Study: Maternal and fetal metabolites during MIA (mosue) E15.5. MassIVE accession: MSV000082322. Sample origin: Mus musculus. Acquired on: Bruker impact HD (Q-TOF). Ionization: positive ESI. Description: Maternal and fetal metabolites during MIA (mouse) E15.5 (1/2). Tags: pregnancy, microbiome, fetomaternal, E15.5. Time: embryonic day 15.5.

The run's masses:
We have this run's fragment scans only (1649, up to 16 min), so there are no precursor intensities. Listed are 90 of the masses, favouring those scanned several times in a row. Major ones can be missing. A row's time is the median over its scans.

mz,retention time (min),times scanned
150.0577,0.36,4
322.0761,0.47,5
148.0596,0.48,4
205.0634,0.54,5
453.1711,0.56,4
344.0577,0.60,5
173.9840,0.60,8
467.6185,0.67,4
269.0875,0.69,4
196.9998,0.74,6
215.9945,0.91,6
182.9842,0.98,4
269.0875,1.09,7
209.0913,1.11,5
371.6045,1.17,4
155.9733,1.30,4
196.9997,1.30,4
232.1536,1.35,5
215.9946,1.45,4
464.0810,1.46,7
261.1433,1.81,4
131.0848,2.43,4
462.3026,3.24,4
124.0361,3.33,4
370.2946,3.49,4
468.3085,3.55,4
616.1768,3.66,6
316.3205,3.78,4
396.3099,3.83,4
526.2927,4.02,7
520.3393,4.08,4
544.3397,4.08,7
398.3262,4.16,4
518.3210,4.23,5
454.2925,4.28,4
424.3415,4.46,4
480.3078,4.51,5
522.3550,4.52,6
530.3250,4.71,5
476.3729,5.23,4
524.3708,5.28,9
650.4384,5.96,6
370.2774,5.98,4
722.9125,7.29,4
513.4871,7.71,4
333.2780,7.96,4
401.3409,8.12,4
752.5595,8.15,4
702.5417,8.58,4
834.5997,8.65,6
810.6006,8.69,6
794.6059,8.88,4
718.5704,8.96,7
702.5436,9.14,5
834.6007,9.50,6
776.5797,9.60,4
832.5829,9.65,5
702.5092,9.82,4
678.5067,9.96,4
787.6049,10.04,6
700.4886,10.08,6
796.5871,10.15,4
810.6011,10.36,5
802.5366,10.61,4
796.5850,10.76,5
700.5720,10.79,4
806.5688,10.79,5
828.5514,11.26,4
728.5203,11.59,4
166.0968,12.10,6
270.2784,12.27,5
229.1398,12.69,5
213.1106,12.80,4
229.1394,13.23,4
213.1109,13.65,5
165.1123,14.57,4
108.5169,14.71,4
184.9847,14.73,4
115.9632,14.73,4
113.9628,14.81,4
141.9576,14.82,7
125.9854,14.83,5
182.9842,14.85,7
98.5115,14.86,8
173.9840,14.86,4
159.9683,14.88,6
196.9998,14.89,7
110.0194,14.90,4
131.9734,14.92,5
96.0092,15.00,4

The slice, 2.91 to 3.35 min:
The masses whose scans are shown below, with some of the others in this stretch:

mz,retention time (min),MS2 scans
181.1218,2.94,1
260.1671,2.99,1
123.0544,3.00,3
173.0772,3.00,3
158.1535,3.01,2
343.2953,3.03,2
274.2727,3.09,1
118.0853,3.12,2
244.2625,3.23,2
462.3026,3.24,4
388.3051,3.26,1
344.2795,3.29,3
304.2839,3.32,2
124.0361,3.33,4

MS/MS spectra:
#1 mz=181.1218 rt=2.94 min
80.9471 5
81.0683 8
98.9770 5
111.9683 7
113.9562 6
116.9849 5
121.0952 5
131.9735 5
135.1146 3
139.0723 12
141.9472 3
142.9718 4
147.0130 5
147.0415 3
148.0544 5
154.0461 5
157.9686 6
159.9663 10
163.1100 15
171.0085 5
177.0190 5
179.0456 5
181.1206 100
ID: Ion C11H17O2+, likely [M+H]+ of C11H16O2; structure open.

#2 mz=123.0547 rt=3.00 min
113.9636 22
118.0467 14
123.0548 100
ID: Likely inorganic or metal-containing ion. A better scan would help confirm this. Confidence 0.74.

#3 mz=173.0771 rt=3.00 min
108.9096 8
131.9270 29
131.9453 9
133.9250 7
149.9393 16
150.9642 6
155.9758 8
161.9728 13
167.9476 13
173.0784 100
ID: Likely inorganic or metal-containing ion. Confidence 0.80.

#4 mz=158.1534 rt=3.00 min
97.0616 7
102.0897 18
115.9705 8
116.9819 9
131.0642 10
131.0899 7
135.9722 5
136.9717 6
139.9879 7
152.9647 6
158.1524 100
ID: Ion formula probably C9H20NO+.

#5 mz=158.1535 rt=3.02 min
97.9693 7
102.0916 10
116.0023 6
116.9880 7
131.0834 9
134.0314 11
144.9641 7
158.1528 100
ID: Ion formula probably C9H20NO+.

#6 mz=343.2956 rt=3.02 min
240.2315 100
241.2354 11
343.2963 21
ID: The ion is C19H39N2O3+. A better scan would help confirm this. Confidence 0.98.
Peak assignments:
- m/z 343.2963 C19H39N2O3+ precursor
- m/z 240.2315 C15H30NO+

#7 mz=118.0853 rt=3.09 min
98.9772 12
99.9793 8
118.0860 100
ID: Ion formula probably C5H12NO2+. A better scan would help confirm this.

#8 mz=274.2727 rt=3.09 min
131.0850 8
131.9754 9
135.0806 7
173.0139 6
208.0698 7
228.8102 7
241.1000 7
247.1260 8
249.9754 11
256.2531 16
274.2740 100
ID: Ion formula probably C16H36NO2+. A better scan would help confirm this.

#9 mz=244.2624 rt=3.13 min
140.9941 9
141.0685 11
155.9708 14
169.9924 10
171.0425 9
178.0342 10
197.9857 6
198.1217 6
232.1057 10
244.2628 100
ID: Ion formula probably C15H34NO+.

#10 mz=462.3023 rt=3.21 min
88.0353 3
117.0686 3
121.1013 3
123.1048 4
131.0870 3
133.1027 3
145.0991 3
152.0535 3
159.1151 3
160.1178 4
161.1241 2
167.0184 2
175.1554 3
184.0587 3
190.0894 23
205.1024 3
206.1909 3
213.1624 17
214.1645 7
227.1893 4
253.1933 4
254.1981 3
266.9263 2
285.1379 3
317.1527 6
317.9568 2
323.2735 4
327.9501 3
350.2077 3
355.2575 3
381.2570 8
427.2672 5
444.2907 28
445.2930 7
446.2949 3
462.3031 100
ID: Ion formula probably C27H44NO3S+. Confidence 0.53.
Peak assignments:
- m/z 462.3031 C27H44NO3S+ precursor
- m/z 444.2907 C27H42NO2S+ (loss of H2O)
- m/z 381.2570 C26H37S+
- m/z 285.1379 C14H23NO3S+•
- m/z 253.1933 C19H25+
- m/z 213.1624 C16H21+
- m/z 205.1024 C13H17S+
- m/z 190.0894 C8H16NO2S+
- m/z 159.1151 C12H15+
- m/z 121.1013 C9H13+
- m/z 117.0686 C9H9+
Chance of each structure for C27H43NO3S [M+H]+:
- CC(=O)C1CCC2C3CCC4CC(O)C(N5CCSC(C)(C)C5)CC4(C)C3C(=O)CC12C, p=15%
- something else, p=85%

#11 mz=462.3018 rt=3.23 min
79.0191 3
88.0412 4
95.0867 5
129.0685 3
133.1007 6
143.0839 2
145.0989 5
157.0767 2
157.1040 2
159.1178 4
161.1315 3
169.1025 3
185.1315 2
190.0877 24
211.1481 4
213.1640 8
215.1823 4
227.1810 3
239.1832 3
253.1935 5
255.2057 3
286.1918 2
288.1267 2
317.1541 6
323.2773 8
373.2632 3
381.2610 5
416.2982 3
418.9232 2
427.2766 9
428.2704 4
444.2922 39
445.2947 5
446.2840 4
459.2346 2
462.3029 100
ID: Ion formula probably C27H44NO3S+. Confidence 0.50.
Peak assignments:
- m/z 462.3029 C27H44NO3S+ precursor
- m/z 446.2840 C27H42O3S+•
- m/z 444.2922 C27H42NO2S+ (loss of H2O)
- m/z 416.2982 C26H42NOS+ (loss of CH2O2)
- m/z 381.2610 C26H37S+
- m/z 317.1541 C19H25O2S+
- m/z 253.1935 C19H25+
- m/z 227.1810 C14H27S+
- m/z 215.1823 C13H27S+
- m/z 213.1640 C16H21+
- m/z 211.1481 C16H19+
- m/z 190.0877 C8H16NO2S+
- m/z 185.1315 C14H17+
- m/z 161.1315 C12H17+
- m/z 157.1040 C9H17S+
- m/z 143.0839 C11H11+
- m/z 133.1007 C10H13+
- m/z 129.0685 C10H9+

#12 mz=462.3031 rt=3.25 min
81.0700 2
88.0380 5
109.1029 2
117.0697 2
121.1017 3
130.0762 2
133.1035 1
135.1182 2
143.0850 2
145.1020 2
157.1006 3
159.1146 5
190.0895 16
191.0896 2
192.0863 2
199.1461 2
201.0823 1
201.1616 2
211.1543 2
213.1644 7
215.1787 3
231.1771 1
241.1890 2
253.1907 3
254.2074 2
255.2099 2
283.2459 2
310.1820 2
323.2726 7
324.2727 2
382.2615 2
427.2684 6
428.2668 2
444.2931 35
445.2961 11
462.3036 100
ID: Ion formula probably C27H44NO3S+. Confidence 0.50.
Peak assignments:
- m/z 462.3036 C27H44NO3S+ precursor
- m/z 444.2931 C27H42NO2S+ (loss of H2O)
- m/z 323.2726 C24H35+
- m/z 310.1820 C17H28NO2S+
- m/z 255.2099 C19H27+
- m/z 231.1771 C13H27OS+
- m/z 215.1787 C16H23+
- m/z 201.1616 C15H21+
- m/z 199.1461 C15H19+
- m/z 190.0895 C8H16NO2S+
- m/z 157.1006 C12H13+
- m/z 143.0850 C11H11+
- m/z 133.1035 C7H17S+
- m/z 117.0697 C9H9+
- m/z 88.0380 C3H6NO2+
- m/z 81.0700 C6H9+

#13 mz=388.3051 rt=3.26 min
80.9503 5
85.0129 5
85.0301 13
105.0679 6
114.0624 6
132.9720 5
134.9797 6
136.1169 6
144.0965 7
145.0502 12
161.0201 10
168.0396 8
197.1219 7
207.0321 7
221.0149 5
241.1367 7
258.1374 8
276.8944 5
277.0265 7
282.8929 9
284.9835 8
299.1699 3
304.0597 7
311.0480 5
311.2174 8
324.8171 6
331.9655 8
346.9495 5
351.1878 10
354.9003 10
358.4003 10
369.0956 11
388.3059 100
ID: Ion formula probably C21H42NO5+.

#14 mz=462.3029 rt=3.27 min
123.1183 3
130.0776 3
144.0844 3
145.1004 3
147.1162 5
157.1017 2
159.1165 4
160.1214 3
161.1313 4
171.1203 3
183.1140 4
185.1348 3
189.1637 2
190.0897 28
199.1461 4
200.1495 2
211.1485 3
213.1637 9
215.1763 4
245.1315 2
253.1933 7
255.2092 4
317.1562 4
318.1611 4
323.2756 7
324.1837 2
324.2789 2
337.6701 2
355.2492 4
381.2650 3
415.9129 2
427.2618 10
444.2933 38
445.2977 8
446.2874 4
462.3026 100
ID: Ion formula probably C27H44NO3S+. Confidence 0.50.
Peak assignments:
- m/z 462.3026 C27H44NO3S+ precursor
- m/z 444.2933 C27H42NO2S+ (loss of H2O)
- m/z 427.2618 C27H39O2S+ (loss of H2O + NH3)
- m/z 355.2492 C23H33NO2+•
- m/z 323.2756 C21H39S+
- m/z 318.1611 C19H26O2S+•
- m/z 317.1562 C19H25O2S+
- m/z 255.2092 C19H27+
- m/z 253.1933 C19H25+
- m/z 245.1315 C19H17+
- m/z 213.1637 C16H21+
- m/z 199.1461 C15H19+
- m/z 190.0897 C8H16NO2S+
- m/z 189.1637 C14H21+
- m/z 185.1348 C11H21S+
- m/z 171.1203 C10H19S+
- m/z 161.1313 C12H17+
- m/z 159.1165 C12H15+
- m/z 147.1162 C11H15+
- m/z 145.1004 C11H13+
- m/z 144.0844 C7H14NS+

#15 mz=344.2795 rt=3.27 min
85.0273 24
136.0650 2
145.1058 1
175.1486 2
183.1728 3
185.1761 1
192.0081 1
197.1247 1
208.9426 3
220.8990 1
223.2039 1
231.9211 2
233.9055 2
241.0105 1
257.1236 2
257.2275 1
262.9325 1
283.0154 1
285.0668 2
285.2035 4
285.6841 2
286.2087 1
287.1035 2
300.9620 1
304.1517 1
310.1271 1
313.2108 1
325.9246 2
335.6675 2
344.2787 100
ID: The ion is C19H38NO4+. Confidence 0.99.
Peak assignments:
- m/z 344.2787 C19H38NO4+ precursor
- m/z 285.2035 C16H29O4+ (loss of C3H9N)
- m/z 223.2039 C15H27O+
- m/z 183.1728 C12H23O+
- m/z 85.0273 C4H5O2+

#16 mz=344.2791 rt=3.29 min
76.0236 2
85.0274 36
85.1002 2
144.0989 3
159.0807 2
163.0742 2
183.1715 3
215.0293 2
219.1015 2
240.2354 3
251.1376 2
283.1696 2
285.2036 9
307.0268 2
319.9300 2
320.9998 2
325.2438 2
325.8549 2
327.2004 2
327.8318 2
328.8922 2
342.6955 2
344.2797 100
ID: The ion is C19H38NO4+. Confidence 1.00.
Peak assignments:
- m/z 344.2797 C19H38NO4+ precursor
- m/z 285.2036 C16H29O4+ (loss of C3H9N)
- m/z 163.0742 C10H11O2+
- m/z 85.1002 C6H13+
- m/z 85.0274 C4H5O2+

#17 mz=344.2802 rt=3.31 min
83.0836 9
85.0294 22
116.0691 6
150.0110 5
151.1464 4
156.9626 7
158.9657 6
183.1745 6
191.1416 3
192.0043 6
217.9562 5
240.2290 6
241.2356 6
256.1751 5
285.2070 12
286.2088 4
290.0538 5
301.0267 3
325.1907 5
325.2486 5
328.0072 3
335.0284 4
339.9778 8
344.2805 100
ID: Neutral losses: C3H9N to 285.2070. Low-mass fragments fit 116.0691 C5H10NO2+. Formula: undetermined. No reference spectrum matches.

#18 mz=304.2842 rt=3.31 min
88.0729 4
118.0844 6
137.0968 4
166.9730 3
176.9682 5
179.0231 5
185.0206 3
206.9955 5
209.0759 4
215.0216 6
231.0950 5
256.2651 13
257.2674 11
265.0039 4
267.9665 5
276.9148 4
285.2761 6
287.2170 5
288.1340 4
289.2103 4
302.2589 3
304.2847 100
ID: Ion formula probably C17H38NO3+. A better scan would help confirm this.

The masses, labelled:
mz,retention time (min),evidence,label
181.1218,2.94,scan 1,probably C11H16O2 [M+H]+
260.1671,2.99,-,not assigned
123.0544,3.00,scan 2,probably an inorganic or metal-containing ion
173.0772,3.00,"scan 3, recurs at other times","probably an inorganic or metal-containing ion (perhaps background, or a peak's tail)"
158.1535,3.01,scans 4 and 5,tentatively C9H20NO+
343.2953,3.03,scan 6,probably C19H39N2O3+
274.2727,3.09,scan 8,tentatively C16H36NO2+
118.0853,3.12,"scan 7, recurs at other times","tentatively C5H12NO2+ (perhaps background, or a peak's tail)"
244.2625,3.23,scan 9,tentatively C15H34NO+
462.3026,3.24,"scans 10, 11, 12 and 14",tentatively C27H44NO3S+
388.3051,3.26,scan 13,tentatively C21H42NO5+
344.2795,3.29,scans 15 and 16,C19H38NO4+
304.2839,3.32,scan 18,tentatively C17H38NO3+
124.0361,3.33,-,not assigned